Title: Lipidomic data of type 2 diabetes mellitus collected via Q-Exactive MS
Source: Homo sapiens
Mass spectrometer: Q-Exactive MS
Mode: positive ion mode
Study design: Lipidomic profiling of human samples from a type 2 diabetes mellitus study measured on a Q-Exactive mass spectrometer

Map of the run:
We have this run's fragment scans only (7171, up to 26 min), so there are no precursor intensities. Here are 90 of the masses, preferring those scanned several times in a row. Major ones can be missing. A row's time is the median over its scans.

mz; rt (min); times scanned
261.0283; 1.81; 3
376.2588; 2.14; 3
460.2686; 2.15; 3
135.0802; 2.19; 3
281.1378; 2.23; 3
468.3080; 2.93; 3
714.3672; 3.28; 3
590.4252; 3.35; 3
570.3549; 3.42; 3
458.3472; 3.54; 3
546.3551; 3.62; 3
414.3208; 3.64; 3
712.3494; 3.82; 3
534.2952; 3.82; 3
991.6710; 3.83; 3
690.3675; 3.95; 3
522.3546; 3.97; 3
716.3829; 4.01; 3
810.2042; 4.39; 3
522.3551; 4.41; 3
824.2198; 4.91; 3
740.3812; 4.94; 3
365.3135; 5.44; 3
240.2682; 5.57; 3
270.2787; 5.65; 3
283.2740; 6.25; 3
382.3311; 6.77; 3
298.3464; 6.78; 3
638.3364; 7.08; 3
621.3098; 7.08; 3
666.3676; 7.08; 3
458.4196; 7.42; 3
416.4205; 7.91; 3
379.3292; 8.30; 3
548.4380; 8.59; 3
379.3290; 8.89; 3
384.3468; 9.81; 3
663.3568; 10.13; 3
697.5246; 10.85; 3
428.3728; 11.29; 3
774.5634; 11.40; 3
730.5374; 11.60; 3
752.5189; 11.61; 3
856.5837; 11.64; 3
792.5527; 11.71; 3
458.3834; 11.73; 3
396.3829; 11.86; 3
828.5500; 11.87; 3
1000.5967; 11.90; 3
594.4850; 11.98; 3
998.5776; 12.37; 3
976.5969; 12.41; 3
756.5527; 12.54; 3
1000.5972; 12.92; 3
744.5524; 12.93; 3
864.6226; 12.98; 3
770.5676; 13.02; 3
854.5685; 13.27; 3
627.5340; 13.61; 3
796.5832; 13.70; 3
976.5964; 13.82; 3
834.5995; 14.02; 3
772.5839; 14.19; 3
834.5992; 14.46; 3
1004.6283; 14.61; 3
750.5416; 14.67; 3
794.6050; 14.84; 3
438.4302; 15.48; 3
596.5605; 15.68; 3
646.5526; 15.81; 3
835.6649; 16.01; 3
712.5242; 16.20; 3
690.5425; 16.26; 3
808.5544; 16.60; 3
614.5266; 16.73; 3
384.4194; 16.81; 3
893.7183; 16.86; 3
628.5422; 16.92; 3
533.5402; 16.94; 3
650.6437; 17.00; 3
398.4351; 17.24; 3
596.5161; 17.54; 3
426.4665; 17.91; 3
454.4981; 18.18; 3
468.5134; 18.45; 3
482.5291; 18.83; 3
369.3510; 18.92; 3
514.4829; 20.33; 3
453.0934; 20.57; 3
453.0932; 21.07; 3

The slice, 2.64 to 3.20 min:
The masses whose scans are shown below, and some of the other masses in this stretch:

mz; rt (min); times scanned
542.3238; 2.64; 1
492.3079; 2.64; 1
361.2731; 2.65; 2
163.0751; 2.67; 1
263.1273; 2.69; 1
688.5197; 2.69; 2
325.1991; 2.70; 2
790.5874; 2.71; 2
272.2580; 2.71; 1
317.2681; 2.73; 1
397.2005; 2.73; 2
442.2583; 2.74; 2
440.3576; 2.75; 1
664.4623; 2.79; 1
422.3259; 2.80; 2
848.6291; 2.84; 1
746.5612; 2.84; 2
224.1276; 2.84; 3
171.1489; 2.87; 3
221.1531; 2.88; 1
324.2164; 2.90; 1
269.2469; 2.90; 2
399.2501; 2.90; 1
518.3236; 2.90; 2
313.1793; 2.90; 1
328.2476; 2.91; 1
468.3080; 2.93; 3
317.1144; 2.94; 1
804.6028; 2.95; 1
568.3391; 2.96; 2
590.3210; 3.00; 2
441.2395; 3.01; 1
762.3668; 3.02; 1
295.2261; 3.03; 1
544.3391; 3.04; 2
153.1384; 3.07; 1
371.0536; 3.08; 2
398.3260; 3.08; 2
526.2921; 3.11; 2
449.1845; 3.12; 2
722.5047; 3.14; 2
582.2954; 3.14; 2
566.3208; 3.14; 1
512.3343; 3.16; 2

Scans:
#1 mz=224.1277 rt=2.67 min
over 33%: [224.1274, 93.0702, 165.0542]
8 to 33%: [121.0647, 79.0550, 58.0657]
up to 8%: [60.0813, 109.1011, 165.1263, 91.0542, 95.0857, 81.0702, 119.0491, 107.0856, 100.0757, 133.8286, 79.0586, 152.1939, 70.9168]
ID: Assigned ions: 165.0542 C9H9O3+, 121.0647 C8H9O+, 93.0702 C7H9+, 79.0550 C6H7+. Composition C12H18NO3+; not identified further. (p = 1.00).
Possible structures for C12H18NO3 [M]+ (probability):
  tyrosine betaine, C[N+](C)(C)C(Cc1ccc(O)cc1)C(=O)O 10%
  C[N+](C)(C)CC(OC(=O)O)c1ccccc1 (in silico) 5%
  other 85%

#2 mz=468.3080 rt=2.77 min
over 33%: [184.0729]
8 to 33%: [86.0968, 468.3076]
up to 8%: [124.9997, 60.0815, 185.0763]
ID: Characteristic ions: 184.0729 phosphocholine head group, 60.0815 protonated trimethylamine. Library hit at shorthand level: LPC 14:0 | C22H46NO7P | [M+H]+.

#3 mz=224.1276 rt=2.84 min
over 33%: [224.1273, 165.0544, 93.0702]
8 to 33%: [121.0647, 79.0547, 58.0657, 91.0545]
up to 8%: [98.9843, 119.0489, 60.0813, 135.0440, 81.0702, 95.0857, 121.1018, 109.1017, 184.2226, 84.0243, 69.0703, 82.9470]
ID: Fragments: 165.0544 C9H9O3+, 121.0647 C8H9O+, 93.0702 C7H9+. Composition C12H18NO3+; not identified further. (p = 1.00).
Possible structures for C12H18NO3 [M]+ (probability):
  tyrosine betaine, C[N+](C)(C)C(Cc1ccc(O)cc1)C(=O)O 10%
  C[N+](C)(C)CC(OC(=O)O)c1ccccc1 (in silico) 5%
  other 85%

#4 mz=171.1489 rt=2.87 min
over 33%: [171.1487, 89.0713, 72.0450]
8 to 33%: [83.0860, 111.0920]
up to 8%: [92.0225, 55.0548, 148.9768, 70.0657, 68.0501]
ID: Assigned ions: 111.0920 C6H11N2+, 89.0713 C3H9N2O+, 83.0860 C6H11+, 72.0450 C3H6NO+. Ion C9H19N2O+, likely [M+H]+ of C9H18N2O; structure open. (p = 0.92).
Possible structures for C9H18N2O [M+H]+ (probability):
  3-Cyclohexyl-1,1-dimethylurea, CN(C)C(=O)NC1CCCCC1 28%
  other 72%

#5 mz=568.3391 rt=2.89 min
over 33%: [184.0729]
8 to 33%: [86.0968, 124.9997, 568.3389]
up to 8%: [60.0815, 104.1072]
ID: Fragment formulas: 184.0729 C5H15NO4P+, 124.9997 C2H6O4P+, 86.0968 C5H12N+. lysophosphatidylcholine; LPC 22:6; C30H50NO7P; [M+H]+.

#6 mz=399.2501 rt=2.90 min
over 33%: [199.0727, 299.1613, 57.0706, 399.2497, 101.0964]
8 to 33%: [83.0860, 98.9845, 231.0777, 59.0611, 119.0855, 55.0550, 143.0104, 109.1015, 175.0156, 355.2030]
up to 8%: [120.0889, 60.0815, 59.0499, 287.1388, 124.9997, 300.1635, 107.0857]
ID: Fragments: 199.0727 C6H16O5P+, 57.0706 C4H9+. C18H39O7P, seen as [M+H]+; assigned to Tri(butoxyethyl)phosphate, CCCCOCCOP(=O)(OCCOCCCC)OCCOCCCC. (p = 0.94). Likely class: Organic phosphoric acids and derivatives.
Possible structures for C18H39O7P [M+H]+ (probability):
  Tri(butoxyethyl)phosphate, CCCCOCCOP(=O)(OCCOCCCC)OCCOCCCC 94%
  other 6%

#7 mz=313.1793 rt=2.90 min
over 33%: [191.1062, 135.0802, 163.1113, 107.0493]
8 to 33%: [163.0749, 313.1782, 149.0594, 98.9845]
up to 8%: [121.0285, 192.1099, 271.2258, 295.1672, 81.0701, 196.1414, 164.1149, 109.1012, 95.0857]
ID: Fragments: 191.1062 C12H15O2+, 163.1113 C11H15O+, 135.0802 C9H11O+. Ion C20H25O3+, likely [M+H]+ of C20H24O3; structure open. (p = 0.93).
Possible structures for C20H24O3 [M+H]+ (probability):
  2-[[4-[2-(4-ethoxyphenyl)propan-2-yl]phenoxy]methyl]oxirane, CCOc1ccc(C(C)(C)c2ccc(OCC3CO3)cc2)cc1 22%
  COc1ccc(C(C)(C)c2ccc(OC(C)=O)c(C)c2)cc1C 6%
  CCOc1ccc(C(C(=O)CC)c2ccc(OCC)cc2)cc1 (in silico) 4%
  other 68%

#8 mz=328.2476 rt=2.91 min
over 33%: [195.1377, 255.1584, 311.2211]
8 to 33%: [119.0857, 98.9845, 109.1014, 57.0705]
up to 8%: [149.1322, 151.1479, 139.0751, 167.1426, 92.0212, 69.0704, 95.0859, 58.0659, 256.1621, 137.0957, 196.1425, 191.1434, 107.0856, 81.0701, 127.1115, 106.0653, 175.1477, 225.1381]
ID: Fragment formulas: 195.1377 C12H19O2+, 119.0857 C9H11+, 109.1014 C8H13+, 57.0705 C4H9+. Ion C18H34NO4+, likely [M+NH4]+ of C18H30O4; structure open. (p = 0.95)

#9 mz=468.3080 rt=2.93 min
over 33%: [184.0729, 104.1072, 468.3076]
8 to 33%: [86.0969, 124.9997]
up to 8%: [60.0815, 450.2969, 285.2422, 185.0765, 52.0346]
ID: Fragments: 184.0729 C5H15NO4P+, 124.9997 C2H6O4P+, 104.1072 C5H14NO+, 86.0969 C5H12N+. Lipid: LPC 14:0 (C22H46NO7P, [M+H]+).

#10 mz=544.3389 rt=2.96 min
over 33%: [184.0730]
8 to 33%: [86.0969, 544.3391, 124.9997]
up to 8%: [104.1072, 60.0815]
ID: Fragment formulas: 184.0730 C5H15NO4P+, 86.0969 C5H12N+. Lipid: LPC 20:4 (C28H50NO7P, [M+H]+).

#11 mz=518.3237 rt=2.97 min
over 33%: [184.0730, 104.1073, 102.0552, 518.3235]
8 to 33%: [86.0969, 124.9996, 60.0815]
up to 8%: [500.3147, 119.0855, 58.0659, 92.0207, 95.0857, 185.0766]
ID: Peaks explained: 184.0730 C5H15NO4P+, 104.1073 C5H14NO+, 102.0552 C4H8NO2+. Level 3: LPC 18:3 | C26H48NO7P | [M+H]+. The chain is known only by its carbons and double bonds.

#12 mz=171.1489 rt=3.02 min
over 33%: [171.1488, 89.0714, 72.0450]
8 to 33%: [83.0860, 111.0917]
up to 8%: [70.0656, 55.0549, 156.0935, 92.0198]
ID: Fragment formulas: 89.0714 C3H9N2O+, 72.0450 C3H6NO+. Ion C9H19N2O+, likely [M+H]+ of C9H18N2O; structure open. (p = 0.92).
Possible structures for C9H18N2O [M+H]+ (probability):
  3-Cyclohexyl-1,1-dimethylurea, CN(C)C(=O)NC1CCCCC1 28%
  other 72%

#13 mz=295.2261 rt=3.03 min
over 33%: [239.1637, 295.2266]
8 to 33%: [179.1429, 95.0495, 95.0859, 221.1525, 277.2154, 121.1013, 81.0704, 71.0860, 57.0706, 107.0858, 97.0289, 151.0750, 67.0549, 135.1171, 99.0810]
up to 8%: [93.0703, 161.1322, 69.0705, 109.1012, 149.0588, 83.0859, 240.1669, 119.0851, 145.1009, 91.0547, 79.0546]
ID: Fragment formulas: 239.1637 C14H23O3+, 179.1429 C12H19O+, 121.1013 C9H13+, 95.0859 C7H11+, 95.0495 C6H7O+, 81.0704 C6H9+. Composition C18H31O3+; not identified further. (p = 0.99)

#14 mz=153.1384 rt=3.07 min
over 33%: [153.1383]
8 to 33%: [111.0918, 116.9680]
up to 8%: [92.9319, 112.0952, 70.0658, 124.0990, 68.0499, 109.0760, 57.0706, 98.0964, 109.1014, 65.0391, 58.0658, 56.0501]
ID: Assigned ions: 111.0918 C6H11N2+, 70.0658 C4H8N+, 68.0499 C4H6N+. Composition C9H17N2+; not identified further.

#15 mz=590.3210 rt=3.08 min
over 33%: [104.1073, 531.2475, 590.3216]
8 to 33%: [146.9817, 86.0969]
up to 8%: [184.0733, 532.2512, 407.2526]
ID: Elutes with scan 5, and the two masses fit one molecule, C30H50NO7P, as [M+H]+ there and [M+Na]+ here. Assigned ions: 146.9817 C2H5NaO4P+, 104.1073 C5H14NO+. A weak lead: LPC 22:6, C30H50NO7P, [M+Na]+. (p = 0.70)

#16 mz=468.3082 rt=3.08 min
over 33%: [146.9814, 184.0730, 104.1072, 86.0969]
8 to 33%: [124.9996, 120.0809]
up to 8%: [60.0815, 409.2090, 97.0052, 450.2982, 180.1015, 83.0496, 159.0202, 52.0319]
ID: Composition C22H47NO7P+; not identified further. (p = 1.00)

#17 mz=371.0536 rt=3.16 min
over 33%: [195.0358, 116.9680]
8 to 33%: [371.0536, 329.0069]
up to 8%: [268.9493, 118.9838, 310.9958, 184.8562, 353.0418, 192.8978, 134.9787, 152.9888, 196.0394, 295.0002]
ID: Likely metal adduct ion. (p = 0.78)

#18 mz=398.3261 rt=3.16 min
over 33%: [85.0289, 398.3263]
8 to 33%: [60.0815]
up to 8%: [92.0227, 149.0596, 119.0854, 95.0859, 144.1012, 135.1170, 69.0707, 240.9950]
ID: Fragments: 85.0289 C4H5O2+, 60.0815 C3H10N+. Composition C23H44NO4+; not identified further. (p = 1.00) Likely class: Fatty Acyls.

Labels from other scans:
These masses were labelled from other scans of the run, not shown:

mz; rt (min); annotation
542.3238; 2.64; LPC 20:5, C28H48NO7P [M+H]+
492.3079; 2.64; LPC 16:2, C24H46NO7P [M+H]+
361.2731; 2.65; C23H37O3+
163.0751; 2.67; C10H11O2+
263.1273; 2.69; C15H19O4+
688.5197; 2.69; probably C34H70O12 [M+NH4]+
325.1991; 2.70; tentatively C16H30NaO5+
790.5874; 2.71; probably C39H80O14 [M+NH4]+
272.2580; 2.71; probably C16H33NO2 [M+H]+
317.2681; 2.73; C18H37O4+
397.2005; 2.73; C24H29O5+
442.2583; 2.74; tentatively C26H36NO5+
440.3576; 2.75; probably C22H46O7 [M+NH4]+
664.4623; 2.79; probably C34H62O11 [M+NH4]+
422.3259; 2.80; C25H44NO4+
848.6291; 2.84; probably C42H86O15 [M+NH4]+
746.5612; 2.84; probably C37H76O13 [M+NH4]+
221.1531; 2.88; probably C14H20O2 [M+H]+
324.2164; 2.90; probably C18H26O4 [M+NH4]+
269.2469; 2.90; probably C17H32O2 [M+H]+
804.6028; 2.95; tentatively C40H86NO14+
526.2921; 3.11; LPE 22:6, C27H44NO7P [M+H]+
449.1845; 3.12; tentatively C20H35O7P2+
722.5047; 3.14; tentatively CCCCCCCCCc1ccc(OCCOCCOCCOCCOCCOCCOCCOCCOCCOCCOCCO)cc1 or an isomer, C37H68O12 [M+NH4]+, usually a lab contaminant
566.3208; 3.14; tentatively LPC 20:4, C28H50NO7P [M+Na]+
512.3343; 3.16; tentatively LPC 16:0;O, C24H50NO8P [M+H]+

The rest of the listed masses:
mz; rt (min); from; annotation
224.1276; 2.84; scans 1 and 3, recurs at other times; C12H18NO3+ (perhaps background, or a peak's tail)
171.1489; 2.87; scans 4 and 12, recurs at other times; probably C9H18N2O [M+H]+ (perhaps background, or a peak's tail)
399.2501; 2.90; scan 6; Tri(butoxyethyl)phosphate, C18H39O7P [M+H]+, usually a lab contaminant
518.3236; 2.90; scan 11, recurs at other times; LPC 18:3, C26H48NO7P [M+H]+ (perhaps background, or a peak's tail)
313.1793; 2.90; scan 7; probably C20H24O3 [M+H]+
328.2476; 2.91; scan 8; probably C18H30O4 [M+NH4]+
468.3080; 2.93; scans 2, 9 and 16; putatively LPC 14:0, C22H46NO7P [M+H]+
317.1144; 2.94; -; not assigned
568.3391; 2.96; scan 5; LPC 22:6, C30H50NO7P [M+H]+
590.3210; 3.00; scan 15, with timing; probably [M+Na]+ of the molecule that gives 568.3391 (LPC 22:6)
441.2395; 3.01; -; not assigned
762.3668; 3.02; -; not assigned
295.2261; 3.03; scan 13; C18H31O3+
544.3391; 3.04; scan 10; LPC 20:4, C28H50NO7P [M+H]+
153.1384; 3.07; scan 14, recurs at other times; probably C9H17N2+ (perhaps background, or a peak's tail)
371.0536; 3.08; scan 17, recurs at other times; probably a metal adduct ion (perhaps background, or a peak's tail)
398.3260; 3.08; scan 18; C23H44NO4+
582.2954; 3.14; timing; probably [M+K]+ of the molecule that gives 566.3208 (tentatively LPC 20:4)

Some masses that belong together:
- At 2.96 min, 2 masses probably come from one molecule, LPC 22:6 (C30H50NO7P): 568.3391 [M+H]+ and 590.3210 [M+Na]+.
- At 3.14 min, 2 masses probably come from one molecule, tentatively LPC 20:4 (C28H50NO7P): 566.3208 [M+Na]+ and 582.2954 [M+K]+.